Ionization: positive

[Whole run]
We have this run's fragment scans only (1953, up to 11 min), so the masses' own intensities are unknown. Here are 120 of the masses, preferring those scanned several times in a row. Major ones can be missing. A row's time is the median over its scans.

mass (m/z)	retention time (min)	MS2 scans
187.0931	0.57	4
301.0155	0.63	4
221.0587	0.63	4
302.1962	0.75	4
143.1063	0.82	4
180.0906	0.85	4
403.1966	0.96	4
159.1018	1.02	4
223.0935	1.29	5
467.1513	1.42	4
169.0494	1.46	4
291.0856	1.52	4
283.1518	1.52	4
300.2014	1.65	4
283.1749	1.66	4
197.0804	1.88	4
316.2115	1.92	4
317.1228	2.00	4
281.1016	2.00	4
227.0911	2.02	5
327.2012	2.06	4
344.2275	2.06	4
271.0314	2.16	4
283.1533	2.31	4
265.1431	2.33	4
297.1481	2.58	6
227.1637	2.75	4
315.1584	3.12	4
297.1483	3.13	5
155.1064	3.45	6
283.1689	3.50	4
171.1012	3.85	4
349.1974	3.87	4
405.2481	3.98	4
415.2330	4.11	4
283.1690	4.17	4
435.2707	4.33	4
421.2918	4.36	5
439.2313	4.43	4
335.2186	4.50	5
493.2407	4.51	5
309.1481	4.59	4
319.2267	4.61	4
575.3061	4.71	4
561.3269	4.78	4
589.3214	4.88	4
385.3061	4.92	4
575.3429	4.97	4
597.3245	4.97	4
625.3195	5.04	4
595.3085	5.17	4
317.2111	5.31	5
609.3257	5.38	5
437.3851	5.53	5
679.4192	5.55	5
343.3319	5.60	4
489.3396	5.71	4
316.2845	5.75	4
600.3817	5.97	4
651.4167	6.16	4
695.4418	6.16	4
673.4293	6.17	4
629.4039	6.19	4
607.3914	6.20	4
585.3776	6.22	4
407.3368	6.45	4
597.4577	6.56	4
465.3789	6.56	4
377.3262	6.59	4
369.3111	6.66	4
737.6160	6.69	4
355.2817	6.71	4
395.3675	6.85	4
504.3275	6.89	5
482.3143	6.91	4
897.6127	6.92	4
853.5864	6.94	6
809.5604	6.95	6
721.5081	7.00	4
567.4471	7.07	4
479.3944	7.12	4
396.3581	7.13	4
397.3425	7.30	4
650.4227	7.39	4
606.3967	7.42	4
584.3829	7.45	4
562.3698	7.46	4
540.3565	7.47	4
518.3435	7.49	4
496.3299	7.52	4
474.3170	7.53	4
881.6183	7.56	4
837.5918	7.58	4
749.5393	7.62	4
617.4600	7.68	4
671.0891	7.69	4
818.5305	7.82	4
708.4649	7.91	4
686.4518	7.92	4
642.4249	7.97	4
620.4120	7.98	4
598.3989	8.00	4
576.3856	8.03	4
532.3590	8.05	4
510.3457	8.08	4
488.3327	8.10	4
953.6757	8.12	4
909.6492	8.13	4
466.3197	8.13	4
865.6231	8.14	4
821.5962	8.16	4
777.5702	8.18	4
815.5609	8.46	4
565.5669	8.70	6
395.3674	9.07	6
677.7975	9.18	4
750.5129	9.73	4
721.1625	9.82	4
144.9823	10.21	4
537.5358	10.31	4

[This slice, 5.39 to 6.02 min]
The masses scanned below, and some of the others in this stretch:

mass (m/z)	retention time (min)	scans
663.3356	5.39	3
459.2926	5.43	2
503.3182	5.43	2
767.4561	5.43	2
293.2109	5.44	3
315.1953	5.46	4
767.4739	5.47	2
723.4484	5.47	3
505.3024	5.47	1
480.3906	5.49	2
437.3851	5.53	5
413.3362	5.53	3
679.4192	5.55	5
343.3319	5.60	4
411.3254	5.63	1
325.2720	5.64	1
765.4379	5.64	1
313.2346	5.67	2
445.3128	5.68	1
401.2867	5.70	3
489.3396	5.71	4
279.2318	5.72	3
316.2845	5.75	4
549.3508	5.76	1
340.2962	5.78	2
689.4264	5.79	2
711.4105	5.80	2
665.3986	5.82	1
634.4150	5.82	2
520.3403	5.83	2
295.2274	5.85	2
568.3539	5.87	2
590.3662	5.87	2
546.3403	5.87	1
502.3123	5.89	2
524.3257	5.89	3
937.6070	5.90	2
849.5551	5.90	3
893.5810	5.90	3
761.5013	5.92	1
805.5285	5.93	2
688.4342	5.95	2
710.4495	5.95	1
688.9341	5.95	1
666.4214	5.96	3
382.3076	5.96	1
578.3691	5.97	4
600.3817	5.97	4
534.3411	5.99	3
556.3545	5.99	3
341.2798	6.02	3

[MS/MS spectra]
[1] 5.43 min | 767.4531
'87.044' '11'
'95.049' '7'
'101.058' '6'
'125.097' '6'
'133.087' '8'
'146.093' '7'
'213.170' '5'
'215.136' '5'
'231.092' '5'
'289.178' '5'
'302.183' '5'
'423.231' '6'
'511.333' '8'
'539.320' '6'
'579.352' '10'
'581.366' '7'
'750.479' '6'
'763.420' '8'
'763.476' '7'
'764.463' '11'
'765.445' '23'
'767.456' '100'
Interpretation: Low-mass fragments fit 95.049 C6H7O+, 87.044 C4H7O2+.

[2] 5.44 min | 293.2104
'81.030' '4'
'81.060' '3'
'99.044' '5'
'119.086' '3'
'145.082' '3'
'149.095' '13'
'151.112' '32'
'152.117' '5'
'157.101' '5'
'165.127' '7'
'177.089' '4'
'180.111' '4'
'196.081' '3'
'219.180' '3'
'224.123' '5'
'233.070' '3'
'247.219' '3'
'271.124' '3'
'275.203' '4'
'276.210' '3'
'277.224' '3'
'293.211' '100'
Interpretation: Tentative composition C18H29O3+.
Assigned peaks: m/z 293.211 C18H29O3+ precursor | m/z 165.127 C11H17O+ | m/z 157.101 C12H13+ | m/z 151.112 C10H15O+ | m/z 149.095 C10H13O+ | m/z 99.044 C5H7O2+
Candidates for C18H28O3 [M+H]+, with the chance of each: Mueggelone, CCC=CCC1OC1C=CC1CCCCCCCC(=O)O1: 0.14 | 12,13(S)-EOTrE, CCC=CCC1OC1=CC=CCCCCCCCC(=O)O: 0.08 | C=C(C)C1OOC2(OC1CCC)C1CC3CC(C1)CC2C3: 0.05 | none of these: 0.73

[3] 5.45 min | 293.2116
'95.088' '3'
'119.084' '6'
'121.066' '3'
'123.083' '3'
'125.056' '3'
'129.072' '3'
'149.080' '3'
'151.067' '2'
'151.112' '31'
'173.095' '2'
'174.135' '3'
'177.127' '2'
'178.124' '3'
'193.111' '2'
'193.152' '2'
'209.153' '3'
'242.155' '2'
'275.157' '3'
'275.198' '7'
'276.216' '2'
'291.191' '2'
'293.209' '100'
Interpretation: Tentative composition C18H29O3+.
Assigned peaks: m/z 293.209 C18H29O3+ precursor | m/z 209.153 C13H21O2+ | m/z 177.127 C12H17O+ | m/z 151.112 C10H15O+
Candidates for C18H28O3 [M+H]+, with the chance of each: Mueggelone, CCC=CCC1OC1C=CC1CCCCCCCC(=O)O1: 0.07 | CC=CCC(O)C(C)C=C(C)C=C(C)C=C(C)C(=O)OC: 0.06 | none of these: 0.87

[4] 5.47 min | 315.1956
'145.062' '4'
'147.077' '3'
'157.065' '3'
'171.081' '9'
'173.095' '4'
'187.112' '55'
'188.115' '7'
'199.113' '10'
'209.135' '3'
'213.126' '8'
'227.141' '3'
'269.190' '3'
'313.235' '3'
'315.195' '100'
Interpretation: Tentatively CC(C)c1ccc2c(c1)C(=O)CC1C(C)(C(=O)O)CCCC21C or a related isomer (C20H26O3, [M+H]+). This scan alone may not settle the call.
Assigned peaks: m/z 315.195 C20H27O3+ precursor | m/z 269.190 C19H25O+ | m/z 213.126 C15H17O+ | m/z 187.112 C13H15O+ | m/z 173.095 C12H13O+ | m/z 171.081 C12H11O+ | m/z 157.065 C11H9O+
Candidates for C20H26O3 [M+H]+, with the chance of each: CC(C)c1ccc2c(c1)C(=O)CC1C(C)(C(=O)O)CCCC21C: 0.38 | CC(C)c1ccc2c(c1)C(=O)CC1C(C)(OC=O)CCCC21C: 0.05 | none of these: 0.57

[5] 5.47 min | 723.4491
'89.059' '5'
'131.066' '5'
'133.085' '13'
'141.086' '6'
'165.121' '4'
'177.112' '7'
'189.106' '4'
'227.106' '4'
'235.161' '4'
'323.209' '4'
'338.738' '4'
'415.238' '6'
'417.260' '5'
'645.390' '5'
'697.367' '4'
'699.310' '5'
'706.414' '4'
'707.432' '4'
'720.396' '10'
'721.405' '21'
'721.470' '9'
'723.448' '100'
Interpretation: Low-mass fragments fit 89.059 C4H9O2+. Possible markers: 89.059 (polyethylene glycol unit).

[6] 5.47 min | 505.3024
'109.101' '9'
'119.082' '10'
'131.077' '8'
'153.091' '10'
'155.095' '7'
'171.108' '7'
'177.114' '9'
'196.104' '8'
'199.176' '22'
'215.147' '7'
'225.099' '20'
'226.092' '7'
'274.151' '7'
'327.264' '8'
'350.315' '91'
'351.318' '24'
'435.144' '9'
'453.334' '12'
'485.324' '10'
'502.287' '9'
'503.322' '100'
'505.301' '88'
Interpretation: Low-mass fragments fit 153.091 C9H13O2+, 109.101 C8H13+.

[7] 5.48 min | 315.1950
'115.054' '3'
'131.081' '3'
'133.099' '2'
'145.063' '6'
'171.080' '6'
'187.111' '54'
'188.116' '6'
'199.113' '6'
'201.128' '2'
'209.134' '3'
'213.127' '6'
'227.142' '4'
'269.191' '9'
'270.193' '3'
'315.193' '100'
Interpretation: Tentatively CC(C)c1ccc2c(c1)C(=O)CC1C(C)(C(=O)O)CCCC21C or a related isomer (C20H26O3, [M+H]+). This scan alone may not settle the call.
Assigned peaks: m/z 315.193 C20H27O3+ precursor | m/z 227.142 C16H19O+ | m/z 213.127 C15H17O+ | m/z 187.111 C13H15O+ | m/z 171.080 C12H11O+ | m/z 115.054 C9H7+
Candidates for C20H26O3 [M+H]+, with the chance of each: CC(C)c1ccc2c(c1)C(=O)CC1C(C)(C(=O)O)CCCC21C: 0.39 | CC(C)c1ccc2c(c1)C(=O)CC1C(C)(OC=O)CCCC21C: 0.14 | CC(C)c1ccc2c(c1)C(=O)C(O)C1C(C)(C=O)CCCC21C: 0.04 | none of these: 0.43

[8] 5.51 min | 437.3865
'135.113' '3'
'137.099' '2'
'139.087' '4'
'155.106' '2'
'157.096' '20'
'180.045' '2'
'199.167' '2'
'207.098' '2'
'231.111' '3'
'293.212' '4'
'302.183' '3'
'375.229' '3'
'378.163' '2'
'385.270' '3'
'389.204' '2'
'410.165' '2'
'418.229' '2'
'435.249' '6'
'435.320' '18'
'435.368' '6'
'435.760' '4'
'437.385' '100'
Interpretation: Low-mass fragments fit 157.096 C7H13N2O2+, 135.113 C5H15N2O2+.

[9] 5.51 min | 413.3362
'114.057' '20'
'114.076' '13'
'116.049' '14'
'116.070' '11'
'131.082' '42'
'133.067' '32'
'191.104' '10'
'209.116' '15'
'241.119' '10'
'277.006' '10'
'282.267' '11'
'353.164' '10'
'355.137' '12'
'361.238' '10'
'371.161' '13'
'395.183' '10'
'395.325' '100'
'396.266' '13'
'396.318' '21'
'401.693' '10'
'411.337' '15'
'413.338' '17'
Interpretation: Tentative composition C23H45N2O4+. This scan alone may not settle the call.

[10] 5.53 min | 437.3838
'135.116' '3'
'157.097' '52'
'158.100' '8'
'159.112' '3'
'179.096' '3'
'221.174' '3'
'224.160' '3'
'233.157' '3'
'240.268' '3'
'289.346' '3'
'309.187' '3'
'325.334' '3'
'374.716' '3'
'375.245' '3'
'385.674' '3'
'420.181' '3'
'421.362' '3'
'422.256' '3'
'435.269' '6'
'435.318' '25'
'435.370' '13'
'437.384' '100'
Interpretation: Low-mass fragments fit 159.112 C7H15N2O2+, 157.097 C7H13N2O2+.

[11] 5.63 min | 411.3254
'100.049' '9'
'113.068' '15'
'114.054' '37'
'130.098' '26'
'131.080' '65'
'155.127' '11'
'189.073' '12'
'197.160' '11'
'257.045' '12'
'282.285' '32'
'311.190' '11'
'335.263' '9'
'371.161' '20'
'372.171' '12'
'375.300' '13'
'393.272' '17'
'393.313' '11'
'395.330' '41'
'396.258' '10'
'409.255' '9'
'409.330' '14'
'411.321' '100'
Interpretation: Losses from the precursor: H2O to 393.313.

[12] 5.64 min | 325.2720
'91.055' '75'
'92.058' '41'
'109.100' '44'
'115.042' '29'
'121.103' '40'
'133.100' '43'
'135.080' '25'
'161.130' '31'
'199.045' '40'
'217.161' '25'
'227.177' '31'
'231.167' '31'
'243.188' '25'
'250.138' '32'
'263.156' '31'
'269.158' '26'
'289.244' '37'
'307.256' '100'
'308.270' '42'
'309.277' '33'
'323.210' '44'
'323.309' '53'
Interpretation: Low-mass fragments fit 91.055 C7H7+. Possible markers: 91.055 (benzyl or tropylium).

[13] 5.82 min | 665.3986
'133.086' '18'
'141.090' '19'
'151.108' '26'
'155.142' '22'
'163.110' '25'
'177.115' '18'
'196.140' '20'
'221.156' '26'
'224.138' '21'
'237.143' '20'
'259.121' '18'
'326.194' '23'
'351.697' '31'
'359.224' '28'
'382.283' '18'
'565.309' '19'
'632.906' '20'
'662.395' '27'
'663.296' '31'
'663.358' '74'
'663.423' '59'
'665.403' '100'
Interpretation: Low-mass fragments fit 141.090 C8H13O2+, 133.086 C6H13O3+. Possible markers: 133.086 (polyethylene glycol unit).

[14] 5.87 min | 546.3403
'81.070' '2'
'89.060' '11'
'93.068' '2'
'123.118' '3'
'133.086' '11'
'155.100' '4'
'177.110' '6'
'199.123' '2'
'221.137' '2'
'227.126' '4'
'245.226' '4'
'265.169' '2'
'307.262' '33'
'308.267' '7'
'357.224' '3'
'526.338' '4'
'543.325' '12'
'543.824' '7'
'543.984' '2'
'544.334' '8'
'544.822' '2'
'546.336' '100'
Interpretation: Low-mass fragments fit 133.086 C6H13O3+, 89.060 C4H9O2+, 81.070 C6H9+. Possible markers: 133.086 (polyethylene glycol unit), 89.060 (polyethylene glycol unit).

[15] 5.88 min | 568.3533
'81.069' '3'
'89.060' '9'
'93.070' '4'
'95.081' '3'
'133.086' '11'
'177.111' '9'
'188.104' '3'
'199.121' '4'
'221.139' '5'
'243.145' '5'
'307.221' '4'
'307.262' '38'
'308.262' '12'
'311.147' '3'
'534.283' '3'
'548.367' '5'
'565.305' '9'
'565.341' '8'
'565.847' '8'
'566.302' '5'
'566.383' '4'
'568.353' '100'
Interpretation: Low-mass fragments fit 133.086 C6H13O3+, 93.070 C7H9+, 89.060 C4H9O2+, 81.069 C6H9+. Possible markers: 133.086 (polyethylene glycol unit), 89.060 (polyethylene glycol unit).

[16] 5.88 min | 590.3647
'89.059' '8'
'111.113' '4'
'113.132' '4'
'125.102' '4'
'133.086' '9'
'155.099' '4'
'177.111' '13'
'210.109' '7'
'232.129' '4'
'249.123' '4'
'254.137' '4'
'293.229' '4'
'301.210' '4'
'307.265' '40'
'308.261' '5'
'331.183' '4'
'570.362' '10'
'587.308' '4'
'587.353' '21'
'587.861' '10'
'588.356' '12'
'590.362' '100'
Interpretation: Low-mass fragments fit 133.086 C6H13O3+, 113.132 C8H17+. Possible markers: 133.086 (polyethylene glycol unit).

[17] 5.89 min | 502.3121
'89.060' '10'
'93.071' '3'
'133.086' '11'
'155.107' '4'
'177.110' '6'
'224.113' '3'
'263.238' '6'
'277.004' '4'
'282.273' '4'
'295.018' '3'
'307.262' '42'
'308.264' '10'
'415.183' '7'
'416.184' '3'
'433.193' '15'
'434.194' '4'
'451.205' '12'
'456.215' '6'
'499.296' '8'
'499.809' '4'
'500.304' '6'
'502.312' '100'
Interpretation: Tentative composition C27H45NNaO6+. This scan alone may not settle the call.

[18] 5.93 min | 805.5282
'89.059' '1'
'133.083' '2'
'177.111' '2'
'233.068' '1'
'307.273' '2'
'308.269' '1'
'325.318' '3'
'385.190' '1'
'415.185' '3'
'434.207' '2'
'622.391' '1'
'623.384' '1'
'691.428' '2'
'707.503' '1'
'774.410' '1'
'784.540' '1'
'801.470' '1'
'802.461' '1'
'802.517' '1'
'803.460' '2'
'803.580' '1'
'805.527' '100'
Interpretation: Low-mass fragments fit 89.059 C4H9O2+. Possible markers: 89.059 (polyethylene glycol unit).

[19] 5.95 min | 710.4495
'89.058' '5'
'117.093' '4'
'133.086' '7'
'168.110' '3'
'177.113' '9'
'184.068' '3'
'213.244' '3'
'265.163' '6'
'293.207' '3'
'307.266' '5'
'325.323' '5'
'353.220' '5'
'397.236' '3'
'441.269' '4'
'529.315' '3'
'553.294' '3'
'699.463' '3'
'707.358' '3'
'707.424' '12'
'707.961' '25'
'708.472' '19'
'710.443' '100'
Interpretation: Low-mass fragments fit 133.086 C6H13O3+. Possible markers: 133.086 (polyethylene glycol unit).

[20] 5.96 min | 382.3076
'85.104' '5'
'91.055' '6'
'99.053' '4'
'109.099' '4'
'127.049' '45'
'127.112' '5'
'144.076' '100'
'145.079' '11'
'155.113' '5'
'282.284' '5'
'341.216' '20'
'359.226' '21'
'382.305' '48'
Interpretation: Tentative composition C21H40N3O3+. This scan alone may not settle the call.
Assigned peaks: m/z 382.305 C21H40N3O3+ precursor | m/z 144.076 C5H10N3O2+ | m/z 127.112 C8H15O+ | m/z 127.049 C5H7N2O2+ | m/z 91.055 C7H7+

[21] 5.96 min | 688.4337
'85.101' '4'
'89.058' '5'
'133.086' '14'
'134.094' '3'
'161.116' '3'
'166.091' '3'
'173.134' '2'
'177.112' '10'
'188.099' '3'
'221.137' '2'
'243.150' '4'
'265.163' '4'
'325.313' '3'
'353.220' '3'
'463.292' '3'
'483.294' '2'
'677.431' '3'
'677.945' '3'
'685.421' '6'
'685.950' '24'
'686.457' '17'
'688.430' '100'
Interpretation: Low-mass fragments fit 133.086 C6H13O3+, 85.101 C6H13+. Possible markers: 133.086 (polyethylene glycol unit).

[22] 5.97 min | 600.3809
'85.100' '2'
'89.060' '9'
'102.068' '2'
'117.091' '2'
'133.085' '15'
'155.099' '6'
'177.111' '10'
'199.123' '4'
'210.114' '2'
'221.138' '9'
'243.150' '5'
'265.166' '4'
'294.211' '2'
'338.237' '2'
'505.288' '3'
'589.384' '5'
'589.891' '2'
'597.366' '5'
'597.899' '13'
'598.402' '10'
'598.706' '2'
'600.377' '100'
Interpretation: Low-mass fragments fit 117.091 C6H13O2+, 89.060 C4H9O2+, 85.100 C6H13+. Possible markers: 89.060 (polyethylene glycol unit).

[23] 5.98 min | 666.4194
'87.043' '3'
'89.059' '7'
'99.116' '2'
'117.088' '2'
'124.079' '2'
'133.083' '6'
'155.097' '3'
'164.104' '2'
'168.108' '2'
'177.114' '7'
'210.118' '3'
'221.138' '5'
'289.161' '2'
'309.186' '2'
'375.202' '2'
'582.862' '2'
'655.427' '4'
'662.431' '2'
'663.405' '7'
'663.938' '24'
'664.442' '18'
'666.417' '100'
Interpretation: Low-mass fragments fit 99.116 C7H15+, 89.059 C4H9O2+. Possible markers: 89.059 (polyethylene glycol unit).

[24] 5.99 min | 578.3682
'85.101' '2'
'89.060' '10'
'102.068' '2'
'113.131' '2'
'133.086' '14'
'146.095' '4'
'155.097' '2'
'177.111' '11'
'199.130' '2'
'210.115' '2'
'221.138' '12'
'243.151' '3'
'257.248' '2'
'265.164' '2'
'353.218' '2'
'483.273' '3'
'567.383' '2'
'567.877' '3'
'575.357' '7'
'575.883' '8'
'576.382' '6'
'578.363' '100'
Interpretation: Low-mass fragments fit 89.060 C4H9O2+, 85.101 C6H13+. Possible markers: 89.060 (polyethylene glycol unit).

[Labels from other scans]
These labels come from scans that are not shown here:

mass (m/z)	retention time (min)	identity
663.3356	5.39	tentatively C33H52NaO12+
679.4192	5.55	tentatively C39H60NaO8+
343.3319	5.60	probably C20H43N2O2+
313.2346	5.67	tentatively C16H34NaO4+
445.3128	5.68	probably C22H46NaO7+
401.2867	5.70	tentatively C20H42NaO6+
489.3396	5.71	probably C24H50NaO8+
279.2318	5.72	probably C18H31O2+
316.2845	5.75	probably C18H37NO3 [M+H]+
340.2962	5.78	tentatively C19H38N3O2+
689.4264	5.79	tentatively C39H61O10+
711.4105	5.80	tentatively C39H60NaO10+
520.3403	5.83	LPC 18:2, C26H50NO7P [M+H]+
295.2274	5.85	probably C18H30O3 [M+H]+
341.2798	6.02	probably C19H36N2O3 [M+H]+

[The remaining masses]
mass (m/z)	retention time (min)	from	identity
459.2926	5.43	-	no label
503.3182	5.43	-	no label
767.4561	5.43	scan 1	no label
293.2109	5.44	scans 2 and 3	tentatively C18H29O3+
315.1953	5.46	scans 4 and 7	tentatively CC(C)c1ccc2c(c1)C(=O)CC1C(C)(C(=O)O)CCCC21C or an isomer, C20H26O3 [M+H]+
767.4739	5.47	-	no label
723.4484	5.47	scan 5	no label
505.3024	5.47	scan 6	no label
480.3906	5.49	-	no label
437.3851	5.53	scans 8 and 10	no label
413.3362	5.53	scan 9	tentatively C23H45N2O4+
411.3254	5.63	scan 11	no label
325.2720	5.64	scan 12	no label
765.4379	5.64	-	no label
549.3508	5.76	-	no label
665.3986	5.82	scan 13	no label
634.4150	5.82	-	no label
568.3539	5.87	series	probably an ethoxylated polymer, in a series with steps of C2H4O
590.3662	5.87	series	probably an ethoxylated polymer, in a series with steps of C2H4O
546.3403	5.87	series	probably an ethoxylated polymer, in a series with steps of C2H4O
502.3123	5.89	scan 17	tentatively C27H45NNaO6+, in a PEG-type series, so probably a contaminant
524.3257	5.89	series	probably an ethoxylated polymer, in a series with steps of C2H4O
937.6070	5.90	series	probably an ethoxylated polymer, in a series with steps of C2H4O
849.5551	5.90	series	probably an ethoxylated polymer, in a series with steps of C2H4O
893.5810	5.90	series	probably an ethoxylated polymer, in a series with steps of C2H4O
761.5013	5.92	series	probably an ethoxylated polymer, in a series with steps of C2H4O
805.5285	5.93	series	probably an ethoxylated polymer, in a series with steps of C2H4O
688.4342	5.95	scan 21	no label
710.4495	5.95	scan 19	no label
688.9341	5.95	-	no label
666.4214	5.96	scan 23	no label
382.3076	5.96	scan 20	tentatively C21H40N3O3+
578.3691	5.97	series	probably an ethoxylated polymer, in a series with steps of C2H4O
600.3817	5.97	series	probably an ethoxylated polymer, in a series with steps of C2H4O
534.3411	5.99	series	probably an ethoxylated polymer, in a series with steps of C2H4O
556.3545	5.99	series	probably an ethoxylated polymer, in a series with steps of C2H4O